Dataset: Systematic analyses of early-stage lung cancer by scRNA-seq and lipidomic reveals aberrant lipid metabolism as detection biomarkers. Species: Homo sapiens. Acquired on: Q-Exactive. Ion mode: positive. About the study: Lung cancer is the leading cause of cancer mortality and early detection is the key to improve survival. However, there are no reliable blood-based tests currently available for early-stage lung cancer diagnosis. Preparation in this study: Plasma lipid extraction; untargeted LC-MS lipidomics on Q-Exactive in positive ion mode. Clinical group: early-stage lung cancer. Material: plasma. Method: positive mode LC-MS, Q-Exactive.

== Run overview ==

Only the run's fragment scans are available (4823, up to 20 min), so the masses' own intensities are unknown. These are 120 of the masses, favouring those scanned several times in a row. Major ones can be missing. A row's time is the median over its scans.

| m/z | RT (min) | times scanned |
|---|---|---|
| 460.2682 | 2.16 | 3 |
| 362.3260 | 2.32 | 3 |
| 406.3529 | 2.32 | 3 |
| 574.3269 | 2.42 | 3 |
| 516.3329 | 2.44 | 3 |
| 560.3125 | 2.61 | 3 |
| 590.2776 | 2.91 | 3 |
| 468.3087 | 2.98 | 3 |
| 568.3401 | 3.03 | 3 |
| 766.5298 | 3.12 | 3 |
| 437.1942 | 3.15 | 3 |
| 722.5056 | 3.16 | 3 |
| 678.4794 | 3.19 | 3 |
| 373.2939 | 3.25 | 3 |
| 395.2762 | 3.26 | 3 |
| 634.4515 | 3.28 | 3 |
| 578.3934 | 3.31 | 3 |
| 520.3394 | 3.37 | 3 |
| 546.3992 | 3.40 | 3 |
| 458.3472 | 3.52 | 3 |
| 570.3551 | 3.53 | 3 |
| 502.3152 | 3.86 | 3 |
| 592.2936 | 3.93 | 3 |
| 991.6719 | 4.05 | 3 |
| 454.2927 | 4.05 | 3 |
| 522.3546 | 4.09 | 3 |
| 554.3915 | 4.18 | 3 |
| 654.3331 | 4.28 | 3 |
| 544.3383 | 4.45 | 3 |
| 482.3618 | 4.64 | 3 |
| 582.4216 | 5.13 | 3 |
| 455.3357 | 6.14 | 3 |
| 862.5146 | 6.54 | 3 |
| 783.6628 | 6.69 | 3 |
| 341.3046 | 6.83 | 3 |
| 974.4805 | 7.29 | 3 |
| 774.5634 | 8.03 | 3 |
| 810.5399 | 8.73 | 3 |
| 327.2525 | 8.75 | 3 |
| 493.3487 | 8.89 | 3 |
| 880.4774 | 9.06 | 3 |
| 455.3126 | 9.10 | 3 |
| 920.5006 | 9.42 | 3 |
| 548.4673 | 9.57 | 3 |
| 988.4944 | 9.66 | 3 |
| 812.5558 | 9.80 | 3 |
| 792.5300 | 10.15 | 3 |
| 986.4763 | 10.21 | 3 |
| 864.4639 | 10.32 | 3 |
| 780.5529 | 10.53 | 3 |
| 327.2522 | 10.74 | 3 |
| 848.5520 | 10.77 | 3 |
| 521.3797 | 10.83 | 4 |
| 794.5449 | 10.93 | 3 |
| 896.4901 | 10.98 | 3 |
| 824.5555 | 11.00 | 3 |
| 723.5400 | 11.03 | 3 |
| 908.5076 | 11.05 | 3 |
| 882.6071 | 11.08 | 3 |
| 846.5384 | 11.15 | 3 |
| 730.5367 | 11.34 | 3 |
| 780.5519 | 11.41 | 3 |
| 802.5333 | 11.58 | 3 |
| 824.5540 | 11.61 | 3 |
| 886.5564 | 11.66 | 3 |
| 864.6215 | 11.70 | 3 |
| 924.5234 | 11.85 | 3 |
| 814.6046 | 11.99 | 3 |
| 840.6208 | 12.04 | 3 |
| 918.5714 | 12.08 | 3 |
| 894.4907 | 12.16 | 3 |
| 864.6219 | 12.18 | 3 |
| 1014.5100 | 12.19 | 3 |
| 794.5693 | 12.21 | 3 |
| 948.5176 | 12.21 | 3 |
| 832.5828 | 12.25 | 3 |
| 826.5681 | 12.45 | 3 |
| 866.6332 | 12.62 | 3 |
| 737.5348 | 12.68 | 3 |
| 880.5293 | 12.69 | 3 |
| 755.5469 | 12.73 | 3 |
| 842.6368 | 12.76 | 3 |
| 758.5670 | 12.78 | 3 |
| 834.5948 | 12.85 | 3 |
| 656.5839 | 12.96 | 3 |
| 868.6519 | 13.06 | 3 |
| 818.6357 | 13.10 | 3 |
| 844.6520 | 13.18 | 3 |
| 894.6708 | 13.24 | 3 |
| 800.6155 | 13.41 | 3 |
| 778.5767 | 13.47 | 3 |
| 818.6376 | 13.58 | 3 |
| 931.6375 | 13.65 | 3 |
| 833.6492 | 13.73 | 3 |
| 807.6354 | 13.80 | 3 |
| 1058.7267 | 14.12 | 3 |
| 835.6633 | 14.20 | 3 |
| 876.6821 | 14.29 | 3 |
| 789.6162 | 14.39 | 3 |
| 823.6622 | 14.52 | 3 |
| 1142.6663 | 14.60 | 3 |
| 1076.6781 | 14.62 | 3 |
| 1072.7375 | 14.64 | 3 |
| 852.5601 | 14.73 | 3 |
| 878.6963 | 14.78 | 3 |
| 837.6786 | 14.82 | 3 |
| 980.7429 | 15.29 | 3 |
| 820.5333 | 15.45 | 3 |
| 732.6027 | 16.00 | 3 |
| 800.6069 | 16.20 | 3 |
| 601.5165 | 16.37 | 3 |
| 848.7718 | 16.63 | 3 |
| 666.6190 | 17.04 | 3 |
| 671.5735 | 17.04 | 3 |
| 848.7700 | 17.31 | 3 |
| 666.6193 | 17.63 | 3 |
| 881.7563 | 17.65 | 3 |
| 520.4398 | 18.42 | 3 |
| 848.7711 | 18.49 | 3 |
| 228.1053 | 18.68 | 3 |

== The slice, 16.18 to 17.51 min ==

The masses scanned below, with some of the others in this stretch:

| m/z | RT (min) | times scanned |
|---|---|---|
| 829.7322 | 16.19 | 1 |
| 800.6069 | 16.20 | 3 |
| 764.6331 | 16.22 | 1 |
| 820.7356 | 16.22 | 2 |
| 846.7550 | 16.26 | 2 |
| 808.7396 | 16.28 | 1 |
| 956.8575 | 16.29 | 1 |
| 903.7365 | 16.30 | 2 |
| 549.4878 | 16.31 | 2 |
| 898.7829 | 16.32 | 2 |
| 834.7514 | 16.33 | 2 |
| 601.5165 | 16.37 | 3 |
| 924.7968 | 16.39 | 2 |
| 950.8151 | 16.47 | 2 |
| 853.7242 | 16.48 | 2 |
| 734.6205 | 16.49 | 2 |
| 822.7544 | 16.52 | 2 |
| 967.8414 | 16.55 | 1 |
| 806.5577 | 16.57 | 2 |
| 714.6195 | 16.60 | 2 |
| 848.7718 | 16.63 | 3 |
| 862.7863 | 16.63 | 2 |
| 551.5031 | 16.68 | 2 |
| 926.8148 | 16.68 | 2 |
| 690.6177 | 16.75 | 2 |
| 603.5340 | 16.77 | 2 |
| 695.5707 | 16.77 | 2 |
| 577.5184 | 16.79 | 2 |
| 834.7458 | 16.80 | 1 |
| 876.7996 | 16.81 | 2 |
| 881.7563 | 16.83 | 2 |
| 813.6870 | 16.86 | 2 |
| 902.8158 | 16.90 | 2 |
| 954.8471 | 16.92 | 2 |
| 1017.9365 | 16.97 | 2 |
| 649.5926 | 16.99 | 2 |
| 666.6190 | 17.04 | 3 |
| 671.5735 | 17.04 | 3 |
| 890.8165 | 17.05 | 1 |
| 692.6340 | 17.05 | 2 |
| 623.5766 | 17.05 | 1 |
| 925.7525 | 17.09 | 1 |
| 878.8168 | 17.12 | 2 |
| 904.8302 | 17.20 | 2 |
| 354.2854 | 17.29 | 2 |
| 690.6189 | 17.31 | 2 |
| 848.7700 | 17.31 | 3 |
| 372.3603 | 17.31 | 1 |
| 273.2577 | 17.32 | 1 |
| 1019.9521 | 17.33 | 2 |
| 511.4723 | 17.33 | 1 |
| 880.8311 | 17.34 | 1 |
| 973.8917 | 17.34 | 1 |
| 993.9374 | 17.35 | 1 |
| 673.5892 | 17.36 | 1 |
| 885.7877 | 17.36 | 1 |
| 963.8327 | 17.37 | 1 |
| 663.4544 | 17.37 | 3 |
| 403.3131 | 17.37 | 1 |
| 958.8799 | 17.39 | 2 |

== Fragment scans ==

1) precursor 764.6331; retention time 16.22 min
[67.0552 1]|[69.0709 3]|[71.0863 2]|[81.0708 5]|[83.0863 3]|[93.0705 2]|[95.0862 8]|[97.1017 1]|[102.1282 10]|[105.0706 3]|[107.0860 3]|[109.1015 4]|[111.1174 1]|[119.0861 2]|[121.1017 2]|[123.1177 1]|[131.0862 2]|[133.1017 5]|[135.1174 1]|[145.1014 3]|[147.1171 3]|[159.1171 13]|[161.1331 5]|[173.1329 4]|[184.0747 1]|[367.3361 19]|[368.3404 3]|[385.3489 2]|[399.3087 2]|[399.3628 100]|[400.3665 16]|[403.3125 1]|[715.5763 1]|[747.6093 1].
Fragments with one fitting formula: 102.1282 C6H16N+, 95.0862 C7H11+, 81.0708 C6H9+.

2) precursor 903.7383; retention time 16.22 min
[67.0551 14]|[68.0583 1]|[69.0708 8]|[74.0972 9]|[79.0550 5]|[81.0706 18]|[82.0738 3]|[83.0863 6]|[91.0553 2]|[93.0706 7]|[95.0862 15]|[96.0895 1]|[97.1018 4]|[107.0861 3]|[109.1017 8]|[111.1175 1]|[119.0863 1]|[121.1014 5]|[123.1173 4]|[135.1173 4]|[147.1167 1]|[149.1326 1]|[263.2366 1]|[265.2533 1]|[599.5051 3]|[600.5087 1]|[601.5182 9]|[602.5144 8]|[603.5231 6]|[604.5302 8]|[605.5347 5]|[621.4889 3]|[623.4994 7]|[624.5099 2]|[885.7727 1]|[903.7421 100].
Best ion formula, uncertain: C57H100NaO6+. Confidence 0.70.
Annotated peaks: m/z 67.0551 C5H7+ | m/z 69.0708 C5H9+ | m/z 79.0550 C6H7+ | m/z 81.0706 C6H9+ | m/z 83.0863 C6H11+ | m/z 91.0553 C7H7+ | m/z 93.0706 C7H9+ | m/z 95.0862 C7H11+ | m/z 97.1018 C7H13+ | m/z 107.0861 C8H11+ | m/z 109.1017 C8H13+ | m/z 111.1175 C8H15+ | m/z 119.0863 C9H11+ | m/z 121.1014 C9H13+ | m/z 123.1173 C9H15+ | m/z 135.1173 C10H15+ | m/z 147.1167 C11H15+ | m/z 149.1326 C11H17+ | m/z 623.4994 C39H68NaO4+ | m/z 903.7421 C57H100NaO6+ (precursor)

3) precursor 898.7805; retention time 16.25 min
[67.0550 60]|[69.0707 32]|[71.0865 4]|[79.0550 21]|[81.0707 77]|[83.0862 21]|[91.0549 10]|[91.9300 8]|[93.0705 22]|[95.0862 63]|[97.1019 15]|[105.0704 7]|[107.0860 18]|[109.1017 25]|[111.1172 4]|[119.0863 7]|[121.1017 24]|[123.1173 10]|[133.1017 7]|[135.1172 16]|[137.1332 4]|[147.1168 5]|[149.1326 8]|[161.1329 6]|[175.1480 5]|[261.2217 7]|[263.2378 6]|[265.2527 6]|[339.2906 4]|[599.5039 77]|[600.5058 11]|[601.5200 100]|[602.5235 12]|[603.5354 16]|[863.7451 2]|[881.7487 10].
Lipid: TG 54:5 (C57H100O6, [M+NH4]+).
Annotated peaks: m/z 67.0550 C5H7+ | m/z 69.0707 C5H9+ | m/z 79.0550 C6H7+ | m/z 81.0707 C6H9+ | m/z 83.0862 C6H11+ | m/z 91.0549 C7H7+ | m/z 93.0705 C7H9+ | m/z 95.0862 C7H11+ | m/z 97.1019 C7H13+ | m/z 105.0704 C8H9+ | m/z 107.0860 C8H11+ | m/z 109.1017 C8H13+ | m/z 111.1172 C8H15+ | m/z 119.0863 C9H11+ | m/z 121.1017 C9H13+ | m/z 123.1173 C9H15+ | m/z 133.1017 C10H13+ | m/z 135.1172 C10H15+ | m/z 147.1168 C11H15+ | m/z 149.1326 C11H17+ | m/z 161.1329 C12H17+ | m/z 175.1480 C13H19+ | m/z 261.2217 C18H29O+ | m/z 263.2378 C18H31O+ | m/z 265.2527 C18H33O+ | m/z 339.2906 C21H39O3+ | m/z 599.5039 C39H67O4+ | m/z 601.5200 C39H69O4+ | m/z 603.5354 C39H71O4+

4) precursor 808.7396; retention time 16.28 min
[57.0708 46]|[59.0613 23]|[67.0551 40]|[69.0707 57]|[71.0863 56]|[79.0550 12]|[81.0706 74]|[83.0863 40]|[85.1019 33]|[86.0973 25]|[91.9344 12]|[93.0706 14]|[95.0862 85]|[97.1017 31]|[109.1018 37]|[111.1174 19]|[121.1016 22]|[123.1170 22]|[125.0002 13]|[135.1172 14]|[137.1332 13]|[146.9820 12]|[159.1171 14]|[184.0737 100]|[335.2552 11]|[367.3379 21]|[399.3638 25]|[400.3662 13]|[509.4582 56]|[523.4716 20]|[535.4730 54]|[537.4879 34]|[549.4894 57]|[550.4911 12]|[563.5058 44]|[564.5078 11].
Precursor ion composition C50H98NO6+; no structure assigned.
Annotated peaks: m/z 57.0708 C4H9+ | m/z 67.0551 C5H7+ | m/z 69.0707 C5H9+ | m/z 71.0863 C5H11+ | m/z 79.0550 C6H7+ | m/z 81.0706 C6H9+ | m/z 83.0863 C6H11+ | m/z 85.1019 C6H13+ | m/z 86.0973 C5H12N+ | m/z 93.0706 C7H9+ | m/z 95.0862 C7H11+ | m/z 97.1017 C7H13+ | m/z 109.1018 C8H13+ | m/z 111.1174 C8H15+ | m/z 121.1016 C9H13+ | m/z 123.1170 C9H15+ | m/z 135.1172 C10H15+ | m/z 137.1332 C10H17+ | m/z 159.1171 C12H15+ | m/z 367.3379 C27H43+ | m/z 399.3638 C28H47O+ | m/z 509.4582 C32H61O4+ | m/z 523.4716 C33H63O4+ | m/z 535.4730 C34H63O4+ | m/z 537.4879 C34H65O4+ | m/z 549.4894 C35H65O4+ | m/z 563.5058 C36H67O4+

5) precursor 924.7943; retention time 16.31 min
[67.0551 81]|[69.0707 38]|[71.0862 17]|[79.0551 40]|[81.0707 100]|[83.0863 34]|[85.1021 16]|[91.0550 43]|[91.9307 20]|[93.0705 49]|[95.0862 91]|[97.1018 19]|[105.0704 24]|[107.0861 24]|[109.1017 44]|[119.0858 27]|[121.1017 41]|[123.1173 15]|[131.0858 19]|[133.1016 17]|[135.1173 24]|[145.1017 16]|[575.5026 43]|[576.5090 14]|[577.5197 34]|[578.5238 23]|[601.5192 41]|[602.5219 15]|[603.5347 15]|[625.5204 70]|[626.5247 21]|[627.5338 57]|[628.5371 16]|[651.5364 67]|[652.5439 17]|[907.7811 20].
Best ion formula, uncertain: C59H106NO6+.
Annotated peaks: m/z 67.0551 C5H7+ | m/z 69.0707 C5H9+ | m/z 71.0862 C5H11+ | m/z 79.0551 C6H7+ | m/z 81.0707 C6H9+ | m/z 83.0863 C6H11+ | m/z 85.1021 C6H13+ | m/z 91.0550 C7H7+ | m/z 93.0705 C7H9+ | m/z 95.0862 C7H11+ | m/z 97.1018 C7H13+ | m/z 105.0704 C8H9+ | m/z 107.0861 C8H11+ | m/z 109.1017 C8H13+ | m/z 119.0858 C9H11+ | m/z 121.1017 C9H13+ | m/z 123.1173 C9H15+ | m/z 131.0858 C10H11+ | m/z 133.1016 C10H13+ | m/z 135.1173 C10H15+ | m/z 145.1017 C11H13+ | m/z 575.5026 C37H67O4+ | m/z 577.5197 C37H69O4+ | m/z 601.5192 C39H69O4+ | m/z 603.5347 C39H71O4+ | m/z 625.5204 C41H69O4+ | m/z 627.5338 C41H71O4+ | m/z 651.5364 C43H71O4+ | m/z 907.7811 C59H103O6+

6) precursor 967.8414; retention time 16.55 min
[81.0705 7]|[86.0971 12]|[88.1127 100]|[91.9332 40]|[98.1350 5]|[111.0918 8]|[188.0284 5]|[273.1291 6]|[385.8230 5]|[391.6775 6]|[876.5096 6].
Ion formula C61H111N2O6+; adduct and structure open. Another ion of the same compound would help confirm this. Confidence 0.97.
Annotated peaks: m/z 81.0705 C6H9+ | m/z 86.0971 C5H12N+ | m/z 88.1127 C5H14N+ | m/z 111.0918 C6H11N2+ | m/z 273.1291 C20H17O+

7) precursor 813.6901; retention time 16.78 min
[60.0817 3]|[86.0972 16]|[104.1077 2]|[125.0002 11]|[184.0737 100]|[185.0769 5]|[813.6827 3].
[M+H]+ of SM 42:2;O2, C47H93N2O6P. Confidence 1.00.
Annotated peaks: m/z 86.0972 C5H12N+ | m/z 184.0737 C5H15NO4P+ | m/z 813.6827 C47H94N2O6P+ (precursor)

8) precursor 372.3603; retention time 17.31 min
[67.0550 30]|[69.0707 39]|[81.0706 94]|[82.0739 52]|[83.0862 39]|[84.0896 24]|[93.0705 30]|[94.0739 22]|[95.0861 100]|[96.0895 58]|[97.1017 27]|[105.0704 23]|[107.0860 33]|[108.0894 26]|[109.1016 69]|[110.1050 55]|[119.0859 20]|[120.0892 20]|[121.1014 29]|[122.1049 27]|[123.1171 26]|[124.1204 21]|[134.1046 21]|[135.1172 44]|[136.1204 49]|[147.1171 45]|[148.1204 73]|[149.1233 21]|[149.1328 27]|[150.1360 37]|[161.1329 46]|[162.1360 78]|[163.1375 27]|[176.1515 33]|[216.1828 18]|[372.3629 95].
Fragments with one fitting formula: 109.1016 C8H13+, 107.0860 C8H11+, 105.0704 C8H9+, 97.1017 C7H13+, 95.0861 C7H11+, 93.0705 C7H9+, 83.0862 C6H11+, 81.0706 C6H9+, 69.0707 C5H9+, 67.0550 C5H7+.

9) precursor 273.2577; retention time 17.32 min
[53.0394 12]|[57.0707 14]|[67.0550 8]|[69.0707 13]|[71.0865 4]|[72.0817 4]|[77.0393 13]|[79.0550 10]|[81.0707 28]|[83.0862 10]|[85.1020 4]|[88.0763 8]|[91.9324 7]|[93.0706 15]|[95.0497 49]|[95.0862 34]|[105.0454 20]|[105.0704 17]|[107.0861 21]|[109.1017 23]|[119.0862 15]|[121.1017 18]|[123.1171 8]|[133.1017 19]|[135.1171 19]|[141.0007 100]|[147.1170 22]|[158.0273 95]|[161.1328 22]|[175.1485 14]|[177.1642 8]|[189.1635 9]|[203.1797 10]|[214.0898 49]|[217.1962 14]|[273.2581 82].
Best ion formula, uncertain: C20H33+. Confidence 0.74.
Annotated peaks: m/z 53.0394 C4H5+ | m/z 57.0707 C4H9+ | m/z 67.0550 C5H7+ | m/z 69.0707 C5H9+ | m/z 71.0865 C5H11+ | m/z 77.0393 C6H5+ | m/z 79.0550 C6H7+ | m/z 81.0707 C6H9+ | m/z 83.0862 C6H11+ | m/z 93.0706 C7H9+ | m/z 95.0862 C7H11+ | m/z 105.0704 C8H9+ | m/z 107.0861 C8H11+ | m/z 109.1017 C8H13+ | m/z 119.0862 C9H11+ | m/z 121.1017 C9H13+ | m/z 123.1171 C9H15+ | m/z 133.1017 C10H13+ | m/z 135.1171 C10H15+ | m/z 147.1170 C11H15+ | m/z 161.1328 C12H17+ | m/z 175.1485 C13H19+ | m/z 177.1642 C13H21+ | m/z 189.1635 C14H21+ | m/z 203.1797 C15H23+ | m/z 217.1962 C16H25+ | m/z 273.2581 C20H33+ (precursor)

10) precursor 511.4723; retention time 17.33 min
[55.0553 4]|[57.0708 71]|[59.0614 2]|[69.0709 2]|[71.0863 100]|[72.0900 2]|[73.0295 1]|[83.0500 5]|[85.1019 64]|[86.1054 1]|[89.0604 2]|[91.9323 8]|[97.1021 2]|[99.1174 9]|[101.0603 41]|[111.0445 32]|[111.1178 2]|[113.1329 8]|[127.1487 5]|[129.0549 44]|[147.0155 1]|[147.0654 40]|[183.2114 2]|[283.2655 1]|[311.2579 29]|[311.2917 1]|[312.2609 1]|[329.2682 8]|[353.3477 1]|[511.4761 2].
Ion formula C32H63O4+; adduct and structure open. Confidence 0.99.
Annotated peaks: m/z 55.0553 C4H7+ | m/z 57.0708 C4H9+ | m/z 71.0863 C5H11+ | m/z 83.0500 C5H7O+ | m/z 85.1019 C6H13+ | m/z 99.1174 C7H15+ | m/z 101.0603 C5H9O2+ | m/z 111.0445 C6H7O2+ | m/z 113.1329 C8H17+ | m/z 127.1487 C9H19+ | m/z 129.0549 C6H9O3+ | m/z 147.0654 C6H11O4+ | m/z 311.2579 C19H35O3+ | m/z 329.2682 C19H37O4+ | m/z 511.4761 C32H63O4+ (precursor)

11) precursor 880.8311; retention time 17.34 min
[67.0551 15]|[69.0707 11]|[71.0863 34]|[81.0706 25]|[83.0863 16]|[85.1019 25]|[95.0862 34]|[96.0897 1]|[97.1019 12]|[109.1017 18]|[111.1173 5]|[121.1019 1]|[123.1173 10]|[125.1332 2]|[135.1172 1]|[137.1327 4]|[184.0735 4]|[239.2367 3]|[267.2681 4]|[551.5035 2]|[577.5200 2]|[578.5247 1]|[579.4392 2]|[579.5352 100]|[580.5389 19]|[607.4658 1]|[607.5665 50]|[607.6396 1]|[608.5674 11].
Level 3: TG 52:0 | C55H106O6 | [M+NH4]+.
Annotated peaks: m/z 67.0551 C5H7+ | m/z 69.0707 C5H9+ | m/z 71.0863 C5H11+ | m/z 81.0706 C6H9+ | m/z 83.0863 C6H11+ | m/z 85.1019 C6H13+ | m/z 95.0862 C7H11+ | m/z 97.1019 C7H13+ | m/z 109.1017 C8H13+ | m/z 111.1173 C8H15+ | m/z 123.1173 C9H15+ | m/z 137.1327 C10H17+ | m/z 579.5352 C37H71O4+ | m/z 607.5665 C39H75O4+

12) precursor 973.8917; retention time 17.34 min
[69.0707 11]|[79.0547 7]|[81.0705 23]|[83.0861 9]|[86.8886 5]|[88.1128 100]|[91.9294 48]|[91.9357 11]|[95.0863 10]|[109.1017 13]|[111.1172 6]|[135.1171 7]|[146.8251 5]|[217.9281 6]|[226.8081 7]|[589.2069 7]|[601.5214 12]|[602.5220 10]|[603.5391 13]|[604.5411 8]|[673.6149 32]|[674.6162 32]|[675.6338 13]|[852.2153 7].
Best ion formula, uncertain: C62H118NO6+. What was isolated is the M+1 isotope of that ion. Confidence 0.83.

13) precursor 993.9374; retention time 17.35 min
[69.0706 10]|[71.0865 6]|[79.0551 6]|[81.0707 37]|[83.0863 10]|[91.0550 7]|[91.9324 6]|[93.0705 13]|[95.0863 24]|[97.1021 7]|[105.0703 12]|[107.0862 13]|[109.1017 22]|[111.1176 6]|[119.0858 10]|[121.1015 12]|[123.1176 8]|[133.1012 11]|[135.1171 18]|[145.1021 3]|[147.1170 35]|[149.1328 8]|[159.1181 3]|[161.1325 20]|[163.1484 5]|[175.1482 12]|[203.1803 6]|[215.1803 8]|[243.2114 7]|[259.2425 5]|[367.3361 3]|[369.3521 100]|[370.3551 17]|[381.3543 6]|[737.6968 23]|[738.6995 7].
Fragments with one fitting formula: 123.1176 C9H15+, 111.1176 C8H15+, 109.1017 C8H13+, 107.0862 C8H11+, 105.0703 C8H9+, 97.1021 C7H13+, 95.0863 C7H11+, 93.0705 C7H9+, 91.0550 C7H7+, 83.0863 C6H11+, 81.0707 C6H9+, 79.0551 C6H7+, 71.0865 C5H11+, 69.0706 C5H9+.

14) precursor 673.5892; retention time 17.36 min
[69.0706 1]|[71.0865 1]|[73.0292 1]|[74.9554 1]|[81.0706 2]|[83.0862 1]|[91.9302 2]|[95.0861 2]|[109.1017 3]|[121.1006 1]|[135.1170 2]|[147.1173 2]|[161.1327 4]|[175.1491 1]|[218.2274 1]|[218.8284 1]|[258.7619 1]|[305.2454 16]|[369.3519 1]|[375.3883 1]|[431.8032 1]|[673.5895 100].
Likely formula C45H78O2 ([M+Na]+, ion C45H78NaO2+). Confidence 0.92. Likely class: Steroids and steroid derivatives.
Annotated peaks: m/z 69.0706 C5H9+ | m/z 71.0865 C5H11+ | m/z 73.0292 C3H5O2+ | m/z 81.0706 C6H9+ | m/z 83.0862 C6H11+ | m/z 95.0861 C7H11+ | m/z 109.1017 C8H13+ | m/z 135.1170 C10H15+ | m/z 147.1173 C11H15+ | m/z 161.1327 C12H17+ | m/z 175.1491 C13H19+ | m/z 305.2454 C18H34NaO2+ | m/z 673.5895 C45H78NaO2+ (precursor)

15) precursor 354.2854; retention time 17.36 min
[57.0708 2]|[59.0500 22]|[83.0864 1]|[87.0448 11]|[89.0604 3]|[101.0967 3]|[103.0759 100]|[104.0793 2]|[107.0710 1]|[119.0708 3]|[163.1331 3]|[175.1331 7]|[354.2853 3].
Likely formula C17H36O6 ([M+NH4]+, ion C17H40NO6+). Confidence 0.95. Likely class: Organooxygen compounds.
Structure candidates for C17H36O6 [M+NH4]+, most likely first: CCCCOCCOCCOCOCCOCCOCCCC (0.42) | not listed (0.58)
Annotated peaks: m/z 59.0500 C3H7O+ | m/z 87.0448 C4H7O2+ | m/z 103.0759 C5H11O2+ | m/z 175.1331 C9H19O3+ | m/z 354.2853 C17H40NO6+ (precursor)

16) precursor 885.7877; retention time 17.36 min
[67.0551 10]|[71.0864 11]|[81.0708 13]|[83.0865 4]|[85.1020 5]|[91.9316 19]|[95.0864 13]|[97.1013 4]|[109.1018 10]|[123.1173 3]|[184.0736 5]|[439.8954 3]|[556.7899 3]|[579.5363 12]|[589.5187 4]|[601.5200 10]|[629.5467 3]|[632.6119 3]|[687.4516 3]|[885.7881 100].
Elutes with scan 11, and the two masses fit one molecule, C55H106O6, as [M+NH4]+ there and [M+Na]+ here. The ion is then C55H106NaO6+.
Annotated peaks: m/z 67.0551 C5H7+ | m/z 71.0864 C5H11+ | m/z 81.0708 C6H9+ | m/z 83.0865 C6H11+ | m/z 85.1020 C6H13+ | m/z 95.0864 C7H11+ | m/z 97.1013 C7H13+ | m/z 109.1018 C8H13+ | m/z 123.1173 C9H15+ | m/z 601.5200 C37H70NaO4+ | m/z 629.5467 C39H74NaO4+ | m/z 885.7881 C55H106NaO6+ (precursor)

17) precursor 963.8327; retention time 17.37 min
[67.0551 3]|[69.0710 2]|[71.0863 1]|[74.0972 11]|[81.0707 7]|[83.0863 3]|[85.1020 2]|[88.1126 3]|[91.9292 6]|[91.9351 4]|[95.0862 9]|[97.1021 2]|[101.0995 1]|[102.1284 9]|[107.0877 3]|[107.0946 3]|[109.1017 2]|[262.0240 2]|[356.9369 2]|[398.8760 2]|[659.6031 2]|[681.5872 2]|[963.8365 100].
Best ion formula, uncertain: C61H112NaO6+.

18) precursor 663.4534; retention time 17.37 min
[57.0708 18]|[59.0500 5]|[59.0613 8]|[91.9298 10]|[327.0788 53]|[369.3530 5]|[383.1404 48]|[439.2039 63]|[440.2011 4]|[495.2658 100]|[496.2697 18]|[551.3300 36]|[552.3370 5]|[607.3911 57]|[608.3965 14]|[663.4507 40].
Neutral formula C42H63O4P ([M+H]+); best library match Tris(2,4-di-tert-butylphenyl)phosphate, SMILES CC(C)(C)c1ccc(OP(=O)(Oc2ccc(C(C)(C)C)cc2C(C)(C)C)Oc2ccc(C(C)(C)C)cc2C(C)(C)C)c(C(C)(C)C)c1. Class: Organic phosphoric acids and derivatives.
Annotated peaks: m/z 327.0788 C18H16O4P+ | m/z 383.1404 C22H24O4P+ | m/z 439.2039 C26H32O4P+ | m/z 495.2658 C30H40O4P+ | m/z 551.3300 C34H48O4P+ | m/z 607.3911 C38H56O4P+ | m/z 663.4507 C42H64O4P+ (precursor)

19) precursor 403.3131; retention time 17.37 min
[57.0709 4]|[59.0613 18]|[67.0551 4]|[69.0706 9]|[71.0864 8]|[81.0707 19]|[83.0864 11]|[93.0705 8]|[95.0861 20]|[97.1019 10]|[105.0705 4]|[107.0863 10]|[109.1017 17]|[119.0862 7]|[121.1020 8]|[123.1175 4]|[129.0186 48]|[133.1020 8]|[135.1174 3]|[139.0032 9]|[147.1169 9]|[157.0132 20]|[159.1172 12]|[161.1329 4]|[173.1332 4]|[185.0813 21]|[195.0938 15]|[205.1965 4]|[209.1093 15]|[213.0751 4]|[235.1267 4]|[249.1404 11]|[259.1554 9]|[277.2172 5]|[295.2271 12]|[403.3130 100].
Fragments with one fitting formula: 135.1174 C10H15+, 133.1020 C10H13+, 123.1175 C9H15+, 121.1020 C9H13+, 119.0862 C9H11+, 109.1017 C8H13+, 107.0863 C8H11+, 105.0705 C8H9+, 97.1019 C7H13+, 95.0861 C7H11+, 93.0705 C7H9+, 83.0864 C6H11+, 81.0707 C6H9+, 71.0864 C5H11+, 69.0706 C5H9+, 67.0551 C5H7+, 59.0613 C2H7N2+, 57.0709 C4H9+.

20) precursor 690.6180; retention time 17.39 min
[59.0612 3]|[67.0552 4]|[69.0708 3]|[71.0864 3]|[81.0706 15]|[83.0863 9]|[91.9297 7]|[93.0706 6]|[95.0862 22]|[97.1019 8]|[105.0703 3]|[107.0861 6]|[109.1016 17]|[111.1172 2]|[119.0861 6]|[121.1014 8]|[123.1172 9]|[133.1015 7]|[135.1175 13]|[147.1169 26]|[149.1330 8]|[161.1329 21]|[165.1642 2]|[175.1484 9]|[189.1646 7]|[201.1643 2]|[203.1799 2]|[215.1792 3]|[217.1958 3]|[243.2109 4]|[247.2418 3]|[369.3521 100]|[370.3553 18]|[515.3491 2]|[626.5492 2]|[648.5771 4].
Ion formula C45H81NNaO2+; adduct and structure open. Another ion of the same compound would help confirm this. Confidence 0.96.
Annotated peaks: m/z 81.0706 C6H9+ | m/z 83.0863 C6H11+ | m/z 93.0706 C7H9+ | m/z 95.0862 C7H11+ | m/z 97.1019 C7H13+ | m/z 107.0861 C8H11+ | m/z 109.1016 C8H13+ | m/z 119.0861 C9H11+ | m/z 121.1014 C9H13+ | m/z 123.1172 C9H15+ | m/z 133.1015 C10H13+ | m/z 135.1175 C10H15+ | m/z 147.1169 C11H15+ | m/z 149.1330 C11H17+ | m/z 161.1329 C12H17+ | m/z 175.1484 C13H19+ | m/z 189.1646 C14H21+

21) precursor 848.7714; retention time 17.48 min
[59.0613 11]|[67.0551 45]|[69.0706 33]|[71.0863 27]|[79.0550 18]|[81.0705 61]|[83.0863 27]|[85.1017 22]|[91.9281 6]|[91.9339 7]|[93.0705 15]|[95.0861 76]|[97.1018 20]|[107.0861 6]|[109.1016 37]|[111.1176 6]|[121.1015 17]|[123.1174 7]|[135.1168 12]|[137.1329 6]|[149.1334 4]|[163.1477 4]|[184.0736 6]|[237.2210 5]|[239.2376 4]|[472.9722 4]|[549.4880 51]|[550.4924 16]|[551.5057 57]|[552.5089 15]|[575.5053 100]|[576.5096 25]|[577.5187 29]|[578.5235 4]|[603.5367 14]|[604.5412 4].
Lipid: TG 50:2 (C53H98O6, [M+NH4]+). Sum composition; the individual chains are not resolved.
Annotated peaks: m/z 67.0551 C5H7+ | m/z 69.0706 C5H9+ | m/z 71.0863 C5H11+ | m/z 79.0550 C6H7+ | m/z 81.0705 C6H9+ | m/z 83.0863 C6H11+ | m/z 85.1017 C6H13+ | m/z 93.0705 C7H9+ | m/z 95.0861 C7H11+ | m/z 97.1018 C7H13+ | m/z 107.0861 C8H11+ | m/z 109.1016 C8H13+ | m/z 111.1176 C8H15+ | m/z 121.1015 C9H13+ | m/z 123.1174 C9H15+ | m/z 135.1168 C10H15+ | m/z 137.1329 C10H17+ | m/z 163.1477 C12H19+ | m/z 237.2210 C16H29O+ | m/z 549.4880 C35H65O4+ | m/z 551.5057 C35H67O4+ | m/z 575.5053 C37H67O4+ | m/z 577.5187 C37H69O4+ | m/z 603.5367 C39H71O4+

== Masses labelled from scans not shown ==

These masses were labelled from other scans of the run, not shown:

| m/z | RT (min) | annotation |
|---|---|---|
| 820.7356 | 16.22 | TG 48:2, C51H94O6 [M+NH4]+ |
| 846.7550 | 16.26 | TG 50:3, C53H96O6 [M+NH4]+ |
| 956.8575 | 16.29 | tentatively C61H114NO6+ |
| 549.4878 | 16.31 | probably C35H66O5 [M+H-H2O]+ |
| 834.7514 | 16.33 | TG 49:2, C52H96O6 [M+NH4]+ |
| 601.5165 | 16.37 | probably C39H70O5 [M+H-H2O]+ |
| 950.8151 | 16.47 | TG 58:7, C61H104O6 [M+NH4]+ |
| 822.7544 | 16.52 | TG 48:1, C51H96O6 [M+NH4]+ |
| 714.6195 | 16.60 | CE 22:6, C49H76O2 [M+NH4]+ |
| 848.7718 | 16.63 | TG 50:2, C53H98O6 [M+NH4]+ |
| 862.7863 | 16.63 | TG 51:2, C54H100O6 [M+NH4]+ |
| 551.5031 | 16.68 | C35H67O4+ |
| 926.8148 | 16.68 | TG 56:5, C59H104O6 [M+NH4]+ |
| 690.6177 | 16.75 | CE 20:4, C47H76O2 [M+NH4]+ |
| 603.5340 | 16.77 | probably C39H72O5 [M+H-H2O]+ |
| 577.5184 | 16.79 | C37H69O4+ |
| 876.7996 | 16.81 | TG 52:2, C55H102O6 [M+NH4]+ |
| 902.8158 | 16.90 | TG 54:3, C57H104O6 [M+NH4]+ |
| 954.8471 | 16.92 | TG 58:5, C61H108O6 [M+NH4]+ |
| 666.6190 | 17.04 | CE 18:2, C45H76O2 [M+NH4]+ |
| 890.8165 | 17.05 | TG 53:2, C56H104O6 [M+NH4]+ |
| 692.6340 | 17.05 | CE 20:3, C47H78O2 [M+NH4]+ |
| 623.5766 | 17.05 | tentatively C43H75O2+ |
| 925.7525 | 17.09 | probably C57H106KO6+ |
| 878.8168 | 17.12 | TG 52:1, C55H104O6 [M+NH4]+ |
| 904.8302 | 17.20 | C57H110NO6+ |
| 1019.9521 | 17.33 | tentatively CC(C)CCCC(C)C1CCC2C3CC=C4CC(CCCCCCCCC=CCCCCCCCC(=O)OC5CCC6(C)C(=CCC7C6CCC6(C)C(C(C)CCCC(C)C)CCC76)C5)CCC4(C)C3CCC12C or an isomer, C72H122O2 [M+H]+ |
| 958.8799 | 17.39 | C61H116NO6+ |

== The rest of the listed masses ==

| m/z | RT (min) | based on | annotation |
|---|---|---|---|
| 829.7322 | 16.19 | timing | probably [M+H]+ of the molecule that gives 846.7550 (TG 50:3) |
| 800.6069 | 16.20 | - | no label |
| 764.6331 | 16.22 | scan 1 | no label |
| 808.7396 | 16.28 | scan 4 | C50H98NO6+ |
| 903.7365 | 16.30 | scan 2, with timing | probably [M+Na]+ of the molecule that gives 898.7829 (TG 54:5) |
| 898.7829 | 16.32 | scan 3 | TG 54:5, C57H100O6 [M+NH4]+ |
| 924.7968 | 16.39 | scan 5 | tentatively C59H106NO6+ |
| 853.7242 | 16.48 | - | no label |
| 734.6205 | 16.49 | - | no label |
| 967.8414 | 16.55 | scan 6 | probably C61H111N2O6+ |
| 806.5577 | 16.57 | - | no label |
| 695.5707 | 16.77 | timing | probably [M+Na]+ of the molecule that gives 690.6177 (CE 20:4) |
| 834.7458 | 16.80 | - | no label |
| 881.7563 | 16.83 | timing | probably [M+Na]+ of the molecule that gives 876.7996 (TG 52:2) |
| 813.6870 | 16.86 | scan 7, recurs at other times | SM 42:2;O2, C47H93N2O6P [M+H]+ (perhaps background, or a peak's tail) |
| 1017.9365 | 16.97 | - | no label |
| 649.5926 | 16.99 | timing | probably [M+H]+ of the molecule that gives 666.6190 (CE 18:2) |
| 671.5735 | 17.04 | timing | probably [M+Na]+ of the molecule that gives 666.6190 (CE 18:2) |
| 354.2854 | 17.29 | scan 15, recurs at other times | probably C17H36O6 [M+NH4]+ (perhaps background, or a peak's tail) |
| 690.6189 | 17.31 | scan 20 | probably C45H81NNaO2+ |
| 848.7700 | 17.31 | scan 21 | TG 50:2, C53H98O6 [M+NH4]+ |
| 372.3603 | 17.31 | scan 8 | no label |
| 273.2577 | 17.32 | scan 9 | tentatively C20H33+ |
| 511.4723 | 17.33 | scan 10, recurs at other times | C32H63O4+ (perhaps background, or a peak's tail) |
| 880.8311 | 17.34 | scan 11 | TG 52:0, C55H106O6 [M+NH4]+ |
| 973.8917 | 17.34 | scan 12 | perhaps an isotope peak of C62H118NO6+ |
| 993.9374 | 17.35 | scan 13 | no label |
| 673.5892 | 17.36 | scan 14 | probably C45H78O2 [M+Na]+ |
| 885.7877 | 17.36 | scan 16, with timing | probably [M+Na]+ of the molecule that gives 880.8311 (TG 52:0) |
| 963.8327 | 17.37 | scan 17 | tentatively C61H112NaO6+ |
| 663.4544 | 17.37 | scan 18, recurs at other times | putatively Tris(2,4-di-tert-butylphenyl)phosphate, C42H63O4P [M+H]+, usually a lab contaminant (perhaps background, or a peak's tail) |
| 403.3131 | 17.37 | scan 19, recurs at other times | no label (perhaps background, or a peak's tail) |

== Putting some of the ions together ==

- At 16.26 min, 2 masses probably come from one molecule, TG 50:3 (C53H96O6): 846.7550 [M+NH4]+ and 829.7322 [M+H]+.
- At 16.32 min, 2 masses probably come from one molecule, TG 54:5 (C57H100O6): 898.7829 [M+NH4]+ and 903.7365 [M+Na]+.
- At 16.75 min, 2 masses probably come from one molecule, CE 20:4 (C47H76O2): 690.6177 [M+NH4]+ and 695.5707 [M+Na]+.
- At 16.81 min, 2 masses probably come from one molecule, TG 52:2 (C55H102O6): 876.7996 [M+NH4]+ and 881.7563 [M+Na]+.
- At 17.04 min, 3 masses probably come from one molecule, CE 18:2 (C45H76O2): 666.6190 [M+NH4]+, 649.5926 [M+H]+ and 671.5735 [M+Na]+.
- At 17.34 min, 2 masses probably come from one molecule, TG 52:0 (C55H106O6): 880.8311 [M+NH4]+ and 885.7877 [M+Na]+.